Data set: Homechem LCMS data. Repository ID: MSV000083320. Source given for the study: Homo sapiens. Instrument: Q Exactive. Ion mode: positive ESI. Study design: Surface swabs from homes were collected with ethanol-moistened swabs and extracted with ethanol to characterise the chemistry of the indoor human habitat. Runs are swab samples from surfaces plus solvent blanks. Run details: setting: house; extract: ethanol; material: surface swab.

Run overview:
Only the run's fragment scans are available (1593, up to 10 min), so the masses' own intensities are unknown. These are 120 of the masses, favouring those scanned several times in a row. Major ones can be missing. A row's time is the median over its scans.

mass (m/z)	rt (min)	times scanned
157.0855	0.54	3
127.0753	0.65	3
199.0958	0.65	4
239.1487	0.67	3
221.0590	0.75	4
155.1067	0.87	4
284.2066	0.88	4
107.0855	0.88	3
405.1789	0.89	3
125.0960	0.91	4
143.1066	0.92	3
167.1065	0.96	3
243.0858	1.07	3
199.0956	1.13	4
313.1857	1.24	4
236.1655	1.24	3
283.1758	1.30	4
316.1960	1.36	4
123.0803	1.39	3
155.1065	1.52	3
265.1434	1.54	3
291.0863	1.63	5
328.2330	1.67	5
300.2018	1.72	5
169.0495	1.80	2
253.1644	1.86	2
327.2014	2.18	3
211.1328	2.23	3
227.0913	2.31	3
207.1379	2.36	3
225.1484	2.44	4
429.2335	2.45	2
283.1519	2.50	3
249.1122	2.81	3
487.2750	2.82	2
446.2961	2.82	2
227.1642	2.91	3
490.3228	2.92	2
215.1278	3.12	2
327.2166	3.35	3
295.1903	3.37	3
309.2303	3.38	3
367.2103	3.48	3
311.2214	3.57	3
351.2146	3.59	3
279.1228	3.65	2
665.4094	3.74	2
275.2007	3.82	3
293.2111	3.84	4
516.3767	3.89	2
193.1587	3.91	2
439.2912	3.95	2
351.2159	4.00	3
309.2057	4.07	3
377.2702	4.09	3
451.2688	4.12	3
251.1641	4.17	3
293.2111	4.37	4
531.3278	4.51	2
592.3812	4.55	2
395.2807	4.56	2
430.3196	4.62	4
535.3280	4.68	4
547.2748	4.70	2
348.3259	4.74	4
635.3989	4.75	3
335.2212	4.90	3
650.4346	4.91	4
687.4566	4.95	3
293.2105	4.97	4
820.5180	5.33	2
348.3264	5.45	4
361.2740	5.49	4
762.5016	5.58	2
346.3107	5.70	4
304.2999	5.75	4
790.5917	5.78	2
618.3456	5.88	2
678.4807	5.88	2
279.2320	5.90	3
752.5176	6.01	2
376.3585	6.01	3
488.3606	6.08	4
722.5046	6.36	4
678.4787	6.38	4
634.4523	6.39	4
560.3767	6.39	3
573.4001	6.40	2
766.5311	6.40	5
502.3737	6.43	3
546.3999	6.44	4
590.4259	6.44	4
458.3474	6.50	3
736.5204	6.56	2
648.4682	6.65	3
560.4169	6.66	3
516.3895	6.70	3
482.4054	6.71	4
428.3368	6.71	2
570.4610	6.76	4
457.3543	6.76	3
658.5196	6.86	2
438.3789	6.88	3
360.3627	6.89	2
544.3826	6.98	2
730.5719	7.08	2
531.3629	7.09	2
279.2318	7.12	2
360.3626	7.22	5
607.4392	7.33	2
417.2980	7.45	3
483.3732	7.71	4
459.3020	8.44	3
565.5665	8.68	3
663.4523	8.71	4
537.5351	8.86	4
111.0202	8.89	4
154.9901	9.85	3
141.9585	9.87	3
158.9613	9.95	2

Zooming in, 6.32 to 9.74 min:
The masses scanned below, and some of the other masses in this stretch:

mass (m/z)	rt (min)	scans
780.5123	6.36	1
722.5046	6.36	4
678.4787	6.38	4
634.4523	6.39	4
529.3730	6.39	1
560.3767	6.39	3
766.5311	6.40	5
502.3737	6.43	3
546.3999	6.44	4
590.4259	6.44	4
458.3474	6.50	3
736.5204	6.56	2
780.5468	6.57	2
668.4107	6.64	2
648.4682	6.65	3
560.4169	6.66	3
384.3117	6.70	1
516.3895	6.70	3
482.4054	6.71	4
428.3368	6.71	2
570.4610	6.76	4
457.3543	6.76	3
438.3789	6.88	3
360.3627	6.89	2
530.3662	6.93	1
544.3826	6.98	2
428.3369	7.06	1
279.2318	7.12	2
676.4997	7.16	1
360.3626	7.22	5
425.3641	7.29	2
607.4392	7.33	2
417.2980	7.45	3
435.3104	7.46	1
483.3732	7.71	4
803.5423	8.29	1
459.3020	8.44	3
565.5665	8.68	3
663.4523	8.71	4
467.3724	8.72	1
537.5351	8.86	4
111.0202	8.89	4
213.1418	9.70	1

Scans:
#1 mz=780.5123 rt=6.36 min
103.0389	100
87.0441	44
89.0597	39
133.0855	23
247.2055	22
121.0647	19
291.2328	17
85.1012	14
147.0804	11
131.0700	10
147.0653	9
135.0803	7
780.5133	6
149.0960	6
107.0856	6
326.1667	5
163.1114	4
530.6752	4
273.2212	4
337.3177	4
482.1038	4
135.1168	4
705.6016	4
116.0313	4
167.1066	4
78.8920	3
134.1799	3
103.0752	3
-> [M+NH4]+ of C39H70O14; a weak lead is CCCCCCCCCc1ccc(OCCOCCOCCOCCOCCOCCOCCOCCOCCOCCOCCOCC(=O)O)cc1 or something close to it. Likely class: Phenol ethers.
Structure candidates for C39H70O14 [M+NH4]+, most likely first:
CCCCCCCCCc1ccc(OCCOCCOCCOCCOCCOCCOCCOCCOCCOCCOCCOCC(=O)O)cc1: 0.43
CCC(C)CCC(CC)c1ccc(OCCOCCOCCOCCOCCOCCOCCOCCOCCOCCOCCOCC(=O)O)cc1: 0.06
other: 0.51
Assigned peaks:
m/z 780.5133 C39H74NO14+ (precursor)
m/z 273.2212 C19H29O+
m/z 247.2055 C17H27O+
m/z 163.1114 C11H15O+
m/z 149.0960 C10H13O+
m/z 147.0804 C10H11O+
m/z 147.0653 C6H11O4+
m/z 135.0803 C9H11O+
m/z 133.0855 C6H13O3+
m/z 131.0700 C6H11O3+
m/z 121.0647 C8H9O+
m/z 107.0856 C8H11+
m/z 103.0389 C4H7O3+
m/z 89.0597 C4H9O2+
m/z 87.0441 C4H7O2+
m/z 85.1012 C6H13+

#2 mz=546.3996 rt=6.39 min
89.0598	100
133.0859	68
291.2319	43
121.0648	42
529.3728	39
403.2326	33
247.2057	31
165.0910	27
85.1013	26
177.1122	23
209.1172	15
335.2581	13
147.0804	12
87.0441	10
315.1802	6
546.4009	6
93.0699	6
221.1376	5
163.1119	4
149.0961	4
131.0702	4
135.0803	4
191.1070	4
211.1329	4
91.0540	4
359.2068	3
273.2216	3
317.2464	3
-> [M+NH4]+ of C29H52O8; a weak lead is CCCCCCCCCc1ccc(OCCOCCOCCOCCOCCOCCOCCO)cc1 or something close to it. Likely class: Benzene and substituted derivatives.
Structure candidates for C29H52O8 [M+NH4]+, most likely first:
CCCCCCCCCc1ccc(OCCOCCOCCOCCOCCOCCOCCO)cc1: 0.22
CCCCCCC(C)(C)c1ccc(OCCOCCOCCOCCOCCOCCOCCO)cc1: 0.18
other: 0.60
Assigned peaks:
m/z 546.4009 C29H56NO8+ (precursor)
m/z 529.3728 C29H53O8+ loss of NH3
m/z 403.2326 C20H35O8+
m/z 315.1802 C16H27O6+
m/z 291.2319 C19H31O2+
m/z 247.2057 C17H27O+
m/z 209.1172 C12H17O3+
m/z 165.0910 C10H13O2+
m/z 163.1119 C11H15O+
m/z 147.0804 C10H11O+
m/z 121.0648 C8H9O+
m/z 93.0699 C7H9+
m/z 87.0441 C4H7O2+
m/z 85.1013 C6H13+

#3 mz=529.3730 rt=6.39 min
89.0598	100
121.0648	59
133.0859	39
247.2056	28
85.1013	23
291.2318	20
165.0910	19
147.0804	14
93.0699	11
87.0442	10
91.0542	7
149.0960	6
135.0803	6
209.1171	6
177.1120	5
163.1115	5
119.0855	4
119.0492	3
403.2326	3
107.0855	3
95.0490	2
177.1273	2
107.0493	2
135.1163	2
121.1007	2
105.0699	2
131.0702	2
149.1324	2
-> Appears at about the same time as scan 2, and the two masses fit one molecule, C29H52O8, as [M+NH4]+ there and [M+H]+ here. The ion is then C29H53O8+.
Assigned peaks:
m/z 291.2318 C19H31O2+
m/z 247.2056 C17H27O+
m/z 209.1171 C12H17O3+
m/z 165.0910 C10H13O2+
m/z 163.1115 C11H15O+
m/z 149.0960 C10H13O+
m/z 147.0804 C10H11O+
m/z 135.0803 C9H11O+
m/z 121.0648 C8H9O+
m/z 93.0699 C7H9+
m/z 91.0542 C7H7+
m/z 87.0442 C4H7O2+
m/z 85.1013 C6H13+

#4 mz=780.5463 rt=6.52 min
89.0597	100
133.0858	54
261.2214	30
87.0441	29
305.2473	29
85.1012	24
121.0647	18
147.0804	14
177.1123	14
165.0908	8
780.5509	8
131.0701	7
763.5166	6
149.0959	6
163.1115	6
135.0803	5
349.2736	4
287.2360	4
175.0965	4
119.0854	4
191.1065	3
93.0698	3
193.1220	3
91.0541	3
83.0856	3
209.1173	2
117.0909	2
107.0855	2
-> Likely formula C40H74O13 ([M+NH4]+, ion C40H78NO13+).
Structure candidates for C40H74O13 [M+NH4]+, most likely first:
CCCCCCCCCCc1ccc(OCCOCCOCCOCCOCCOCCOCCOCCOCCOCCOCCOCCO)cc1 (in silico): 0.13
other: 0.87
Assigned peaks:
m/z 780.5509 C40H78NO13+ (precursor)
m/z 349.2736 C22H37O3+
m/z 305.2473 C20H33O2+
m/z 261.2214 C18H29O+
m/z 177.1123 C8H17O4+
m/z 165.0908 C10H13O2+
m/z 163.1115 C11H15O+
m/z 149.0959 C10H13O+
m/z 147.0804 C10H11O+
m/z 135.0803 C9H11O+
m/z 133.0858 C6H13O3+
m/z 131.0701 C6H11O3+
m/z 121.0647 C8H9O+
m/z 89.0597 C4H9O2+
m/z 87.0441 C4H7O2+
m/z 85.1012 C6H13+

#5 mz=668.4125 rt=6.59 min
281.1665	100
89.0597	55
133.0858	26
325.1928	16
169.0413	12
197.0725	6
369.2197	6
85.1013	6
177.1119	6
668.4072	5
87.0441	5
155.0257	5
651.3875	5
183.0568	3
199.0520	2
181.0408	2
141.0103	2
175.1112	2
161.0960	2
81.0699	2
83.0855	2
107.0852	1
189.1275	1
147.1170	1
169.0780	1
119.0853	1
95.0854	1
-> C33H63ClNO10+ fits the precursor's mass; [M+NH4]+ of C33H59ClO10. Structure not assigned.
Assigned peaks:
m/z 668.4072 C33H63ClNO10+ (precursor)
m/z 651.3875 C33H60ClO10+ loss of NH3
m/z 325.1928 C19H30ClO2+
m/z 281.1665 C17H26ClO+
m/z 197.0725 C11H14ClO+
m/z 177.1119 C8H17O4+
m/z 169.0413 C9H10ClO+
m/z 155.0257 C8H8ClO+
m/z 133.0858 C6H13O3+
m/z 89.0597 C4H9O2+
m/z 87.0441 C4H7O2+
m/z 85.1013 C6H13+

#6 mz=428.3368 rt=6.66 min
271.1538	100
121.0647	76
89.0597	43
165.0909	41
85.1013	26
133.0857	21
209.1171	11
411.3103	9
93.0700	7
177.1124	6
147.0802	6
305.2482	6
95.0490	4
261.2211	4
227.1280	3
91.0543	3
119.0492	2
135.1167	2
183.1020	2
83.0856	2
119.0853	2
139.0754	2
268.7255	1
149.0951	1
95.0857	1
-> Likely formula C24H42O5 ([M+NH4]+, ion C24H46NO5+).
Assigned peaks:
m/z 411.3103 C24H43O5+ loss of NH3
m/z 271.1538 C14H23O5+
m/z 209.1171 C12H17O3+
m/z 165.0909 C10H13O2+
m/z 147.0802 C10H11O+
m/z 121.0647 C8H9O+
m/z 93.0700 C7H9+
m/z 85.1013 C6H13+

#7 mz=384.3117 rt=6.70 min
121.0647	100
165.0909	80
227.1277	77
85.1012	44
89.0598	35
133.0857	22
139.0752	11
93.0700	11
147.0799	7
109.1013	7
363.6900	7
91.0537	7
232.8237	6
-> Likely formula C22H38O4 ([M+NH4]+, ion C22H42NO4+).
Structure candidates for C22H38O4 [M+NH4]+, most likely first:
2-[2-(2-decoxyethoxy)ethoxy]ethoxybenzene, CCCCCCCCCCOCCOCCOCCOc1ccccc1: 0.12
other: 0.88
Assigned peaks:
m/z 227.1277 C12H19O4+
m/z 165.0909 C10H13O2+
m/z 147.0799 C10H11O+
m/z 139.0752 C8H11O2+
m/z 121.0647 C8H9O+
m/z 109.1013 C8H13+
m/z 93.0700 C7H9+
m/z 91.0537 C7H7+
m/z 85.1012 C6H13+

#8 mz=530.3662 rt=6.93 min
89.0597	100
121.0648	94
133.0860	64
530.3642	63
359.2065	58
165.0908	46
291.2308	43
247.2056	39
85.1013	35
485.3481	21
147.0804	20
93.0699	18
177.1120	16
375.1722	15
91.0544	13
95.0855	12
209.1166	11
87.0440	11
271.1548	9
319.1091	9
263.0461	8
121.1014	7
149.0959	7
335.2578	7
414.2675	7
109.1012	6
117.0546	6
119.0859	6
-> The ion is C26H53NNaO8+. Another ion of the same compound would help confirm this.
Assigned peaks:
m/z 530.3642 C26H53NNaO8+ (precursor)
m/z 291.2308 C19H31O2+
m/z 271.1548 C14H23O5+
m/z 247.2056 C17H27O+
m/z 209.1166 C12H17O3+
m/z 177.1120 C8H17O4+
m/z 165.0908 C10H13O2+
m/z 149.0959 C10H13O+
m/z 147.0804 C10H11O+
m/z 133.0860 C6H13O3+
m/z 121.1014 C9H13+
m/z 121.0648 C8H9O+
m/z 119.0859 C9H11+
m/z 117.0546 C5H9O3+
m/z 109.1012 C8H13+
m/z 95.0855 C7H11+
m/z 93.0699 C7H9+
m/z 91.0544 C7H7+
m/z 89.0597 C4H9O2+
m/z 87.0440 C4H7O2+
m/z 85.1013 C6H13+

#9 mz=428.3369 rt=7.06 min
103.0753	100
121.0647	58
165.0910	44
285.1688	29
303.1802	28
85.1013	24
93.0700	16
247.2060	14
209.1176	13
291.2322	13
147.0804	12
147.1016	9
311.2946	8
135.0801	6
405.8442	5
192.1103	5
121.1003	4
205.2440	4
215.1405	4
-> The ion is C24H46NO5+.
Assigned peaks:
m/z 311.2946 C20H39O2+
m/z 285.1688 C15H25O5+
m/z 209.1176 C12H17O3+
m/z 165.0910 C10H13O2+
m/z 147.1016 C7H15O3+
m/z 147.0804 C10H11O+
m/z 135.0801 C9H11O+
m/z 121.1003 C9H13+
m/z 121.0647 C8H9O+
m/z 103.0753 C5H11O2+
m/z 93.0700 C7H9+
m/z 85.1013 C6H13+

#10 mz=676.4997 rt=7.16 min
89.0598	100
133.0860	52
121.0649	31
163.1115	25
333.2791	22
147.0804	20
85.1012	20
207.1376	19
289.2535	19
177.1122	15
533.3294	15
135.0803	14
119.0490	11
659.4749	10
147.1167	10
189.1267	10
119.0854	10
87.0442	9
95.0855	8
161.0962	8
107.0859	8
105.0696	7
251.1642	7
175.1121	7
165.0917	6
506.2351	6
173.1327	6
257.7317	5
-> Likely formula C36H66O10 ([M+NH4]+, ion C36H70NO10+).
Structure candidates for C36H66O10 [M+NH4]+, most likely first:
CCCCCCCCCCCCc1ccc(OCCOCCOCCOCCOCCOCCOCCOCCOCCO)cc1: 0.14
CC(C)(C)CC(C)(C)c1ccc(OCCOCCOCCOCCOCCOCCOCCOCCOCCO)c(C(C)(C)C)c1 (in silico): 0.04
other: 0.82
Assigned peaks:
m/z 333.2791 C22H37O2+
m/z 289.2535 C20H33O+
m/z 251.1642 C15H23O3+
m/z 207.1376 C13H19O2+
m/z 189.1267 C13H17O+
m/z 175.1121 C12H15O+
m/z 173.1327 C13H17+
m/z 165.0917 C10H13O2+
m/z 163.1115 C11H15O+
m/z 161.0962 C11H13O+
m/z 147.1167 C11H15+
m/z 147.0804 C10H11O+
m/z 135.0803 C9H11O+
m/z 121.0649 C8H9O+
m/z 119.0854 C9H11+
m/z 119.0490 C8H7O+
m/z 107.0859 C8H11+
m/z 105.0696 C8H9+
m/z 95.0855 C7H11+
m/z 87.0442 C4H7O2+
m/z 85.1012 C6H13+

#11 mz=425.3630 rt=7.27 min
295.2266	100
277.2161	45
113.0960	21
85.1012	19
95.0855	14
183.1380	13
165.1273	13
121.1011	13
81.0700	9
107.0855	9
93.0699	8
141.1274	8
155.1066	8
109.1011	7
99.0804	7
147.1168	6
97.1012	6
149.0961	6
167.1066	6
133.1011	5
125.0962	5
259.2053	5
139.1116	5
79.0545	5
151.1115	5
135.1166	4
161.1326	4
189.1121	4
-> Precursor ion composition C26H49O4+; no structure assigned.
Assigned peaks:
m/z 295.2266 C18H31O3+
m/z 189.1121 C9H17O4+
m/z 183.1380 C11H19O2+
m/z 167.1066 C10H15O2+
m/z 165.1273 C11H17O+
m/z 161.1326 C12H17+
m/z 155.1066 C9H15O2+
m/z 151.1115 C10H15O+
m/z 149.0961 C10H13O+
m/z 147.1168 C11H15+
m/z 141.1274 C9H17O+
m/z 139.1116 C9H15O+
m/z 135.1166 C10H15+
m/z 133.1011 C10H13+
m/z 125.0962 C8H13O+
m/z 121.1011 C9H13+
m/z 113.0960 C7H13O+
m/z 109.1011 C8H13+
m/z 107.0855 C8H11+
m/z 99.0804 C6H11O+
m/z 97.1012 C7H13+
m/z 95.0855 C7H11+
m/z 93.0699 C7H9+
m/z 85.1012 C6H13+
m/z 81.0700 C6H9+
m/z 79.0545 C6H7+

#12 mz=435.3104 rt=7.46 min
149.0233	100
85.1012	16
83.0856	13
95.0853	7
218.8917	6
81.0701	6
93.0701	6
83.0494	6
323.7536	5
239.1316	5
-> Tentative composition C26H43O5+. Another ion of the same compound would help confirm this.
Assigned peaks:
m/z 149.0233 C8H5O3+
m/z 95.0853 C7H11+
m/z 93.0701 C7H9+
m/z 85.1012 C6H13+
m/z 83.0856 C6H11+
m/z 83.0494 C5H7O+
m/z 81.0701 C6H9+

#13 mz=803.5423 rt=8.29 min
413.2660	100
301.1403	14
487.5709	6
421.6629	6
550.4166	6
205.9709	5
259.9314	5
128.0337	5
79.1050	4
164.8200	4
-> Tentative composition C48H76NaO8+.
Assigned peaks:
m/z 413.2660 C24H38NaO4+
m/z 301.1403 C16H22NaO4+

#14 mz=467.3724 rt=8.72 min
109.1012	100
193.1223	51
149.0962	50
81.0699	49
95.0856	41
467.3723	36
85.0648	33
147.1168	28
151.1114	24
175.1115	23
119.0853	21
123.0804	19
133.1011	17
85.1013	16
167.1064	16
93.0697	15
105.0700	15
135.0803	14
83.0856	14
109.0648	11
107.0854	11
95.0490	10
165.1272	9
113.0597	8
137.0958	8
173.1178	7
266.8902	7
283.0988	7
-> The ion is best explained as C28H51O5+.
Assigned peaks:
m/z 467.3723 C28H51O5+ (precursor)
m/z 193.1223 C12H17O2+
m/z 175.1115 C12H15O+
m/z 173.1178 C9H17O3+
m/z 167.1064 C10H15O2+
m/z 165.1272 C11H17O+
m/z 151.1114 C10H15O+
m/z 149.0962 C10H13O+
m/z 147.1168 C11H15+
m/z 137.0958 C9H13O+
m/z 135.0803 C9H11O+
m/z 133.1011 C10H13+
m/z 123.0804 C8H11O+
m/z 119.0853 C9H11+
m/z 113.0597 C6H9O2+
m/z 109.1012 C8H13+
m/z 109.0648 C7H9O+
m/z 107.0854 C8H11+
m/z 105.0700 C8H9+
m/z 95.0856 C7H11+
m/z 95.0490 C6H7O+
m/z 93.0697 C7H9+
m/z 85.1013 C6H13+
m/z 85.0648 C5H9O+
m/z 83.0856 C6H11+
m/z 81.0699 C6H9+

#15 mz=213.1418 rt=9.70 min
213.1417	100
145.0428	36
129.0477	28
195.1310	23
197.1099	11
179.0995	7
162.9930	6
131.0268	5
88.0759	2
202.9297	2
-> Mass differences fit H2O to 195.1310.

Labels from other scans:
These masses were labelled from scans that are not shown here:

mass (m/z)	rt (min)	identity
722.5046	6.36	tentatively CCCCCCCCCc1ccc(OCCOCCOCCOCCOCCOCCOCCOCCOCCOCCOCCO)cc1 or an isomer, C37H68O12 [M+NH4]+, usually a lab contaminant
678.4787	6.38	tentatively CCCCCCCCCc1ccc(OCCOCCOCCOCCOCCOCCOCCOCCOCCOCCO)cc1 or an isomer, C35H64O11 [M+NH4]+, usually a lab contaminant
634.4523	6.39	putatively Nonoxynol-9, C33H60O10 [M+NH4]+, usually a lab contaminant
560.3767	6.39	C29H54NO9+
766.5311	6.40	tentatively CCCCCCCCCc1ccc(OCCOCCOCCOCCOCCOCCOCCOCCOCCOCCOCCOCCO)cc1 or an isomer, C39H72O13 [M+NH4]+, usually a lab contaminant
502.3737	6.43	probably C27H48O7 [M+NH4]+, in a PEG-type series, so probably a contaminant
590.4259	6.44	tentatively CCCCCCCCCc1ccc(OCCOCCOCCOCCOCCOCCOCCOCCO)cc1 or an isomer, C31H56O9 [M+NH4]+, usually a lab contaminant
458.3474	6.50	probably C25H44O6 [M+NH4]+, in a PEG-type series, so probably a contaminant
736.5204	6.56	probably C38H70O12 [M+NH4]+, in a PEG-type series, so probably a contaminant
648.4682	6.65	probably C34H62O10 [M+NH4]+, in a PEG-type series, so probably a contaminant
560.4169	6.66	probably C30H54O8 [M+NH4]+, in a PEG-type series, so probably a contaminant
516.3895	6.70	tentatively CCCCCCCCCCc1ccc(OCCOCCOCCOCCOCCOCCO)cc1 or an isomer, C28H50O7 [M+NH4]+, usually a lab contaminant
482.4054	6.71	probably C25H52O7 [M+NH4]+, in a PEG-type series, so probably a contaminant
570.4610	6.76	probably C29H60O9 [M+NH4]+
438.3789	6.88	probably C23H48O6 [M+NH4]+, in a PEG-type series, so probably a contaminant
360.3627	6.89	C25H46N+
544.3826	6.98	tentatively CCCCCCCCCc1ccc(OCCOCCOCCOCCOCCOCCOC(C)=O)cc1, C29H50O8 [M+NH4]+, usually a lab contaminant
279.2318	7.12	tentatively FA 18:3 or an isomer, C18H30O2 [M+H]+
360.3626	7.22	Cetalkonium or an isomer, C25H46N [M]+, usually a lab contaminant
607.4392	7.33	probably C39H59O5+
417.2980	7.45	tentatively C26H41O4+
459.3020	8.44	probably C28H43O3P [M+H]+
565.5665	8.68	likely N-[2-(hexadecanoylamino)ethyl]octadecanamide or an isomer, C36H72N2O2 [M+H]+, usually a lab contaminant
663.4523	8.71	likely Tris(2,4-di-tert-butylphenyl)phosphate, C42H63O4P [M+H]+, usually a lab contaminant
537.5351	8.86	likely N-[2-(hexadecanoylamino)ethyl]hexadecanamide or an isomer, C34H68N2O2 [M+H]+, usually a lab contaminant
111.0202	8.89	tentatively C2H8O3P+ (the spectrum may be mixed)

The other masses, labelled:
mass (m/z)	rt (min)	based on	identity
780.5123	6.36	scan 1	tentatively CCCCCCCCCc1ccc(OCCOCCOCCOCCOCCOCCOCCOCCOCCOCCOCCOCC(=O)O)cc1 or an isomer, C39H70O14 [M+NH4]+, usually a lab contaminant
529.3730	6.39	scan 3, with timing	probably [M+H]+ of the molecule that gives 546.3999 (tentatively CCCCCCCCCc1ccc(OCCOCCOCCOCCOCCOCCOCCO)cc1 or an isomer), usually a lab contaminant
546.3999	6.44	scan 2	tentatively CCCCCCCCCc1ccc(OCCOCCOCCOCCOCCOCCOCCO)cc1 or an isomer, C29H52O8 [M+NH4]+, usually a lab contaminant
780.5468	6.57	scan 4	probably C40H74O13 [M+NH4]+, in a PEG-type series, so probably a contaminant
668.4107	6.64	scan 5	probably C33H59ClO10 [M+NH4]+
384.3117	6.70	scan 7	probably C22H38O4 [M+NH4]+, in a PEG-type series, so probably a contaminant
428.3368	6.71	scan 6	probably C24H42O5 [M+NH4]+, in a PEG-type series, so probably a contaminant
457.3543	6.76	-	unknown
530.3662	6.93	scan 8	probably C26H53NNaO8+, in a PEG-type series, so probably a contaminant
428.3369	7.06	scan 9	C24H46NO5+, in a PEG-type series, so probably a contaminant
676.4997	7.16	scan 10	probably C36H66O10 [M+NH4]+
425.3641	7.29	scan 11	C26H49O4+
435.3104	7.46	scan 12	tentatively C26H43O5+
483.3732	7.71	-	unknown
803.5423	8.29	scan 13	tentatively C48H76NaO8+
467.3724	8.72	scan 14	C28H51O5+
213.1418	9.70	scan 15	unknown

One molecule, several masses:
- At 6.44 min, 2 masses probably come from one molecule, tentatively CCCCCCCCCc1ccc(OCCOCCOCCOCCOCCOCCOCCO)cc1 or an isomer (C29H52O8), usually a lab contaminant: 546.3999 [M+NH4]+ and 529.3730 [M+H]+.